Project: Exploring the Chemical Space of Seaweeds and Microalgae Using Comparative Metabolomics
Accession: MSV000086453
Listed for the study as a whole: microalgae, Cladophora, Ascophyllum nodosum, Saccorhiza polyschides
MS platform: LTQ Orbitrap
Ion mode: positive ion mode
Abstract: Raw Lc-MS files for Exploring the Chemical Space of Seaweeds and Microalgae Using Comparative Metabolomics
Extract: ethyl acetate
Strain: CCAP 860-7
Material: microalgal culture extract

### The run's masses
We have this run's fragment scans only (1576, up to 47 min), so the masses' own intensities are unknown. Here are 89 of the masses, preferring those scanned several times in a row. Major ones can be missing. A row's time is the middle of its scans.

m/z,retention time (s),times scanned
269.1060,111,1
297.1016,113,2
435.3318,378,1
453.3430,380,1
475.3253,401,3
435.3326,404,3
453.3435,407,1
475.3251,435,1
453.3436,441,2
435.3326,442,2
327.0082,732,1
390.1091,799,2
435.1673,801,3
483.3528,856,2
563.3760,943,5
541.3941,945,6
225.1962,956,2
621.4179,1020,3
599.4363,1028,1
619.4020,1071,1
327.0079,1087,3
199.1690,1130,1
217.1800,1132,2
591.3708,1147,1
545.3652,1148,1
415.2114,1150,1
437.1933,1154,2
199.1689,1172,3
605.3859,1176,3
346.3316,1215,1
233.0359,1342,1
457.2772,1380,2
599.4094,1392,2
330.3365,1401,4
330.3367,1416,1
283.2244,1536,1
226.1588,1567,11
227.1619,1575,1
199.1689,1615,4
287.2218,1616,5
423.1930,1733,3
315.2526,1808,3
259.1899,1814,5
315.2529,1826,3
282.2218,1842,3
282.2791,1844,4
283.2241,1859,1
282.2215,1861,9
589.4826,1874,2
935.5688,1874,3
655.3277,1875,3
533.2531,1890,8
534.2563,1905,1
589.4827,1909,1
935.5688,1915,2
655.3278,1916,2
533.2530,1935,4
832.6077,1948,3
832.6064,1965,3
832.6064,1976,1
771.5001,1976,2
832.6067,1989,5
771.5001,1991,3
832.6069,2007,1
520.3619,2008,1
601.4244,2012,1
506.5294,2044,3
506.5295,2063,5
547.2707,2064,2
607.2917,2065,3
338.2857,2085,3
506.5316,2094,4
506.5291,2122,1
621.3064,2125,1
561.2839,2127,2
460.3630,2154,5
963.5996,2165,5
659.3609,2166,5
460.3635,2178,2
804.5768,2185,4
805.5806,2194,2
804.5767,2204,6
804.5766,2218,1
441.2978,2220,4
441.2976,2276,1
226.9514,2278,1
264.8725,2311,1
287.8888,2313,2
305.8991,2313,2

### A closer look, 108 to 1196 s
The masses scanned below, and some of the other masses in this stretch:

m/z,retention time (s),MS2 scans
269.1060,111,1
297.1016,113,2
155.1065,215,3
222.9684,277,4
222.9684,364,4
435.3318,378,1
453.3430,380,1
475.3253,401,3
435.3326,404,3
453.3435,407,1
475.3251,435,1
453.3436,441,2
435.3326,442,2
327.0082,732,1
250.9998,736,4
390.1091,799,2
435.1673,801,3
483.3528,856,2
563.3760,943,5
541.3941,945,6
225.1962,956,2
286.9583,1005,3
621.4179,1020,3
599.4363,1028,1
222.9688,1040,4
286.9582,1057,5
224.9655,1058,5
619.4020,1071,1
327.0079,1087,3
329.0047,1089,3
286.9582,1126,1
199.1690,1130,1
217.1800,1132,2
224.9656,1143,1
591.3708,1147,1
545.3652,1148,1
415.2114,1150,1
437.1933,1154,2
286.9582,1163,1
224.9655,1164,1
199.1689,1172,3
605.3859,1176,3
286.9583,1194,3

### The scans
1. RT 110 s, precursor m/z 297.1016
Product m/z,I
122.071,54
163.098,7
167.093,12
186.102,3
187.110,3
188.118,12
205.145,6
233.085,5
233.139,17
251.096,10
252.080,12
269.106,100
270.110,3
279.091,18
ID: Ion formula probably C12H17N4O3S+.
Peaks: 122.071 = C6H8N3+; 163.098 = C8H11N4+; 167.093 = C7H11N4O+; 188.118 = C11H14N3+; 205.145 = C11H17N4+ (CO3S lost); 233.085 = C11H13N4S+ (CH2O2 + H2O lost); 233.139 = C12H17N4O+ (O2S lost); 251.096 = C11H15N4OS+ (CH2O2 lost); 252.080 = C11H14N3O2S+ (CH3NO lost); 269.106 = C11H17N4O2S+ (CO lost); 279.091 = C12H15N4O2S+ (H2O lost)

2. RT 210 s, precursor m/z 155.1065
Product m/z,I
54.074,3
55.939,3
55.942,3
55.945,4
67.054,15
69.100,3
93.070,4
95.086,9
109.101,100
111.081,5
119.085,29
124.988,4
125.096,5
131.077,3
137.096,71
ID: The ion is C9H15O2+.
Peaks: 67.054 = C5H7+ (C4H8O2 lost); 95.086 = C7H11+ (C2H4O2 lost); 109.101 = C8H13+ (CH2O2 lost); 111.081 = C7H11O+ (C2H4O lost); 119.085 = C9H11+ (2 H2O lost); 125.096 = C8H13O+ (CH2O lost); 137.096 = C9H13O+ (H2O lost)

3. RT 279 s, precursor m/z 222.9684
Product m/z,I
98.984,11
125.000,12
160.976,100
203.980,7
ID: The ion is C4H10Cl2O4P+. May be an in-source fragment.

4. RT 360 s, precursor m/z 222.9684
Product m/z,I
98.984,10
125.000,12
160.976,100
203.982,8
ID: The ion is C4H10Cl2O4P+. May be an in-source fragment.

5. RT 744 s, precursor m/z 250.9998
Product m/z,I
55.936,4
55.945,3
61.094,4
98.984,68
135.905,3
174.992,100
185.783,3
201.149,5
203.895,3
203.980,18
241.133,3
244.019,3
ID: The ion is C6H14Cl2O4P+. May be an in-source fragment.

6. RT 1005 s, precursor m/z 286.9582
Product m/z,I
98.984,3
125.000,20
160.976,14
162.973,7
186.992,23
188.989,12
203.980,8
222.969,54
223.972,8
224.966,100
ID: Ion formula probably C6H13Cl3O4P+. What was isolated is the M+2 isotope of that ion.

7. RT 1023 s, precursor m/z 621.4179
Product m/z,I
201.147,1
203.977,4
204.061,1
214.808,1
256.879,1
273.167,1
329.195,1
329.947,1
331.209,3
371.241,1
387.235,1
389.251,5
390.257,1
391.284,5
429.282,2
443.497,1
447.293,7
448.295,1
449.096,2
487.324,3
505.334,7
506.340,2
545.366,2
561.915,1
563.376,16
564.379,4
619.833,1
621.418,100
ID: [M+Na]+ of C30H62O11, probably PPG (10), CC(O)COC(C)COC(C)COC(C)COC(C)COC(C)COC(C)COC(C)COC(C)COC(C)CO.
Peaks: 273.167 = C12H26NaO5+; 329.195 = C17H29O6+; 331.209 = C15H32NaO6+; 371.241 = C18H36NaO6+; 387.235 = C18H36NaO7+; 389.251 = C18H38NaO7+; 429.282 = C21H42NaO7+; 447.293 = C21H44NaO8+; 487.324 = C24H48NaO8+; 505.334 = C24H50NaO9+; 545.366 = C27H54NaO9+ (C3H8O2 lost); 563.376 = C27H56NaO10+ (C3H6O lost); 621.418 = precursor
Possible structures for C30H62O11 [M+Na]+ (probability): PPG (10), CC(O)COC(C)COC(C)COC(C)COC(C)COC(C)COC(C)COC(C)COC(C)COC(C)CO (73%); CC(O)COC(C)COC(C)COC(C)COC(C)COCC(C)OCC(C)OCC(C)OCC(C)OCC(C)O (5%); not listed (22%)

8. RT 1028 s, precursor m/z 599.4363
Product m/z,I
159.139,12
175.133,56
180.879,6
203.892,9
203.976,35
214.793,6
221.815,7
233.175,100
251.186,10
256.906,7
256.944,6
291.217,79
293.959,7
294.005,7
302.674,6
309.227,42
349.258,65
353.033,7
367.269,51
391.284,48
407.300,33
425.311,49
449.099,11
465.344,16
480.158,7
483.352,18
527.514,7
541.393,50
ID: Tentatively PPG (10), CC(O)COC(C)COC(C)COC(C)COC(C)COC(C)COC(C)COC(C)COC(C)COC(C)CO (C30H62O11, [M+H]+). Class: Organooxygen compounds.
Peaks: 159.139 = C9H19O2+; 175.133 = C9H19O3+; 233.175 = C12H25O4+; 251.186 = C12H27O5+; 291.217 = C15H31O5+; 309.227 = C15H33O6+; 349.258 = C18H37O6+; 367.269 = C18H39O7+; 407.300 = C21H43O7+; 425.311 = C21H45O8+; 483.352 = C24H51O9+; 541.393 = C27H57O10+ (C3H6O lost)
Possible structures for C30H62O11 [M+H]+ (probability): PPG (10), CC(O)COC(C)COC(C)COC(C)COC(C)COC(C)COC(C)COC(C)COC(C)COC(C)CO (68%); not listed (32%)

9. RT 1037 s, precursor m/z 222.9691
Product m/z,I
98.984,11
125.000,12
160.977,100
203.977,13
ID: Ion formula probably C4H10Cl2O4P+. May be an in-source fragment.

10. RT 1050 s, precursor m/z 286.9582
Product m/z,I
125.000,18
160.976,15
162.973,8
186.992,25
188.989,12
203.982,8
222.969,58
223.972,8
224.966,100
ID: Ion formula probably C6H13Cl3O4P+. What was isolated is the M+2 isotope of that ion.

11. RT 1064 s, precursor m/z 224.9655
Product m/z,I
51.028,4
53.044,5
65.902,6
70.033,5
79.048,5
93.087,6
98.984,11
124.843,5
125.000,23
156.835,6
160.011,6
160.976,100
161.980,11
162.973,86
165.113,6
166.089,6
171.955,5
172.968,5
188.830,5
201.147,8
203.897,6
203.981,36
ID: Reads as inorganic or metal-containing ion.

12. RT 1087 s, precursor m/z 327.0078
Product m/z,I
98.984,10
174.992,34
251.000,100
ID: Likely formula C9H18Cl3O4P ([M+H]+, ion C9H19Cl3O4P+). Class: Organic phosphoric acids and derivatives.

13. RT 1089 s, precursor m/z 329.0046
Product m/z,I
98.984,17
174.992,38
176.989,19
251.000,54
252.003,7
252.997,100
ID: Ion formula probably C9H19Cl3O4P+. What was isolated is the M+2 isotope of that ion.

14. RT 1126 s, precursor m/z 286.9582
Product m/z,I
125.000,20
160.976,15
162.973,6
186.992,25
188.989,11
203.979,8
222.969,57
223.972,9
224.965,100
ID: Ion formula probably C6H13Cl3O4P+. What was isolated is the M+2 isotope of that ion.

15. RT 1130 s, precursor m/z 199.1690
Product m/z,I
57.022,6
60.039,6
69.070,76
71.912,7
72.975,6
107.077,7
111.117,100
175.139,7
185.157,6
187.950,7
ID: The ion is C12H23O2+.
Peaks: 69.070 = C5H9+; 111.117 = C8H15+ (C4H8O2 lost)

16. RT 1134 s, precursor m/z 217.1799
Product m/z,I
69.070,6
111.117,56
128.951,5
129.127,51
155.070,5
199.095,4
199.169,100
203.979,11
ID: Likely formula C12H24O3 ([M+H]+, ion C12H25O3+).
Peaks: 69.070 = C5H9+; 111.117 = C8H15+; 129.127 = C8H17O+ (C4H8O2 lost); 199.169 = C12H23O2+ (H2O lost)
Possible structures for C12H24O3 [M+H]+ (probability): CC(C)C(=O)OCC(C)(C)C(O)C(C)C (10%); 3-hydroxy-2,4,4-trimethylpentyl 2-methylpropanoate, CC(C)C(=O)OCC(C)C(O)C(C)(C)C (3%); not listed (87%)

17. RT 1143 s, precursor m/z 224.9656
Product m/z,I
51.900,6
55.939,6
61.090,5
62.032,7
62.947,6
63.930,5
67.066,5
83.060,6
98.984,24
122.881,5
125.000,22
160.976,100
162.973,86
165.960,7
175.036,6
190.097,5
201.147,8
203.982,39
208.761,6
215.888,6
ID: Reads as inorganic or metal-containing ion.

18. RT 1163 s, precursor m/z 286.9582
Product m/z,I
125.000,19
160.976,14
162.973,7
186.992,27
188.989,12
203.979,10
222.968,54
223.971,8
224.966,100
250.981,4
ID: Ion formula probably C6H13Cl3O4P+. What was isolated is the M+2 isotope of that ion.

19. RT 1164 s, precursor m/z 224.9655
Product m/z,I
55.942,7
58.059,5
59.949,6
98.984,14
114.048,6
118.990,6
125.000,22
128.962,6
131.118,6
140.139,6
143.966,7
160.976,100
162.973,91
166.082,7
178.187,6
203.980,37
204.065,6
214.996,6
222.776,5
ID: Reads as inorganic or metal-containing ion.

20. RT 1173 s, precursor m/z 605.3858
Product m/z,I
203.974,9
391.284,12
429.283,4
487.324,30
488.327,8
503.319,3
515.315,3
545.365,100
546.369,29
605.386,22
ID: Ion formula probably C29H58NaO11+.
Peaks: 429.283 = C21H42NaO7+; 487.324 = C24H48NaO8+; 545.365 = C27H54NaO9+ (C2H4O2 lost); 605.386 = precursor
Possible structures for C29H58O11 [M+Na]+ (probability): CC(=O)OC(C)COC(C)COC(C)COC(C)COC(C)COC(C)COC(C)COC(C)COC(C)CO (in silico) (14%); not listed (86%)

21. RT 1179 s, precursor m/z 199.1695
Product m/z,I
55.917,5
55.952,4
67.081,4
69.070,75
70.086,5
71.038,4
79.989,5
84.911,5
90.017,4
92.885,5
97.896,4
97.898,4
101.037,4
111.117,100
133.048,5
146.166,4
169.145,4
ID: The ion is C12H23O2+. A better scan would help confirm this.
Peaks: 69.070 = C5H9+; 111.117 = C8H15+ (C4H8O2 lost)
Possible structures for C12H22O2 [M+H]+ (probability): 1-Octen-3-yl butyrate, C=CC(CCCCC)OC(=O)CCC (19%); not listed (81%)

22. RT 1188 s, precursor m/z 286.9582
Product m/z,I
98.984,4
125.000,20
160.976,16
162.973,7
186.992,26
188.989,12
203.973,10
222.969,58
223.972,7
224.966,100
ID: The ion is C6H13Cl3O4P+. What was isolated is the M+2 isotope of that ion.

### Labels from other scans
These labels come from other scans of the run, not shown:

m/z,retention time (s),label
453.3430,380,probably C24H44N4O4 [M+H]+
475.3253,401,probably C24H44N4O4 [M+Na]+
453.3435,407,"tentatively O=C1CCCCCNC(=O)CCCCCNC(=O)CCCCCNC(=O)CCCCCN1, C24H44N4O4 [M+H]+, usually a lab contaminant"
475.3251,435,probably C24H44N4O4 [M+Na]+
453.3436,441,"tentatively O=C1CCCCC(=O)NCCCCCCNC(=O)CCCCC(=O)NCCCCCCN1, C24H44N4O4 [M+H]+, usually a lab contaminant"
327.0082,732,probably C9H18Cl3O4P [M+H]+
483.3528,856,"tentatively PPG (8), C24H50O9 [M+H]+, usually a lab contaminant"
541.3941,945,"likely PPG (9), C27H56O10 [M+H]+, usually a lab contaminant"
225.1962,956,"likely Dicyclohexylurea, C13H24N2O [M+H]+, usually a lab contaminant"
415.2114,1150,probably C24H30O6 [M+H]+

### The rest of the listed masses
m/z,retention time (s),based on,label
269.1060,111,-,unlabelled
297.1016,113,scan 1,tentatively C12H17N4O3S+
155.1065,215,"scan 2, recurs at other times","C9H15O2+ (perhaps background, or a peak's tail)"
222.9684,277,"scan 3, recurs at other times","probably C4H10Cl2O4P+ (perhaps background, or a peak's tail)"
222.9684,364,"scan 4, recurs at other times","probably C4H10Cl2O4P+ (perhaps background, or a peak's tail)"
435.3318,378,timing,probably [M+H-H2O]+ of the molecule that gives 453.3430 (C24H44N4O4)
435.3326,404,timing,"probably [M+H-H2O]+ of the molecule that gives 453.3435 (tentatively O=C1CCCCCNC(=O)CCCCCNC(=O)CCCCCNC(=O)CCCCCN1), usually a lab contaminant"
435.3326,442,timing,"probably [M+H-H2O]+ of the molecule that gives 453.3436 (tentatively O=C1CCCCC(=O)NCCCCCCNC(=O)CCCCC(=O)NCCCCCCN1), usually a lab contaminant"
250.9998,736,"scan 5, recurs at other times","probably C6H14Cl2O4P+ (perhaps background, or a peak's tail)"
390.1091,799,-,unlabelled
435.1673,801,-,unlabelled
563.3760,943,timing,"probably [M+Na]+ of the molecule that gives 541.3941 (likely PPG (9)), usually a lab contaminant"
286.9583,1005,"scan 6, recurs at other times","perhaps an isotope peak of C6H13Cl3O4P+ (perhaps background, or a peak's tail)"
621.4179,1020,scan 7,"likely PPG (10), C30H62O11 [M+Na]+, usually a lab contaminant"
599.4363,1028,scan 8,"tentatively PPG (10), C30H62O11 [M+H]+, usually a lab contaminant"
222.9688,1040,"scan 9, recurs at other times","tentatively C4H10Cl2O4P+ (perhaps background, or a peak's tail)"
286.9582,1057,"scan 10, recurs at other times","perhaps an isotope peak of C6H13Cl3O4P+ (perhaps background, or a peak's tail)"
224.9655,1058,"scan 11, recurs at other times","probably an inorganic or metal-containing ion (perhaps background, or a peak's tail)"
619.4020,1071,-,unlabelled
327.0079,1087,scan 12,probably C9H18Cl3O4P [M+H]+
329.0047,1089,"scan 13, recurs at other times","perhaps an isotope peak of C9H19Cl3O4P+ (perhaps background, or a peak's tail)"
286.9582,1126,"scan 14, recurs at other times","perhaps an isotope peak of C6H13Cl3O4P+ (perhaps background, or a peak's tail)"
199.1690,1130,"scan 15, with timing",probably [M+H-H2O]+ of the molecule that gives 217.1800 (C12H24O3)
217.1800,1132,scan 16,probably C12H24O3 [M+H]+
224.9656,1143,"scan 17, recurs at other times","probably an inorganic or metal-containing ion (perhaps background, or a peak's tail)"
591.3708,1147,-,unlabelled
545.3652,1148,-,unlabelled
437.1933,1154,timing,probably [M+Na]+ of the molecule that gives 415.2114 (C24H30O6)
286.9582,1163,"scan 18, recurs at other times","perhaps an isotope peak of C6H13Cl3O4P+ (perhaps background, or a peak's tail)"
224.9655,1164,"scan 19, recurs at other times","probably an inorganic or metal-containing ion (perhaps background, or a peak's tail)"
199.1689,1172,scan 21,probably C12H23O2+
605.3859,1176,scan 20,tentatively C29H58NaO11+
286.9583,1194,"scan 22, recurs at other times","perhaps an isotope peak of C6H13Cl3O4P+ (perhaps background, or a peak's tail)"

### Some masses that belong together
- At 380 s, 2 masses probably come from one molecule, C24H44N4O4: 453.3430 [M+H]+ and 435.3318 [M+H-H2O]+.
- At 407 s, 2 masses probably come from one molecule, tentatively O=C1CCCCCNC(=O)CCCCCNC(=O)CCCCCNC(=O)CCCCCN1 (C24H44N4O4), usually a lab contaminant: 453.3435 [M+H]+ and 435.3326 [M+H-H2O]+.
- At 441 s, 2 masses probably come from one molecule, tentatively O=C1CCCCC(=O)NCCCCCCNC(=O)CCCCC(=O)NCCCCCCN1 (C24H44N4O4), usually a lab contaminant: 453.3436 [M+H]+ and 435.3326 [M+H-H2O]+.
- At 945 s, 2 masses probably come from one molecule, likely PPG (9) (C27H56O10), usually a lab contaminant: 541.3941 [M+H]+ and 563.3760 [M+Na]+.
- At 1132 s, 2 masses probably come from one molecule, C12H24O3: 217.1800 [M+H]+ and 199.1690 [M+H-H2O]+.
- At 1150 s, 2 masses probably come from one molecule, C24H30O6: 415.2114 [M+H]+ and 437.1933 [M+Na]+.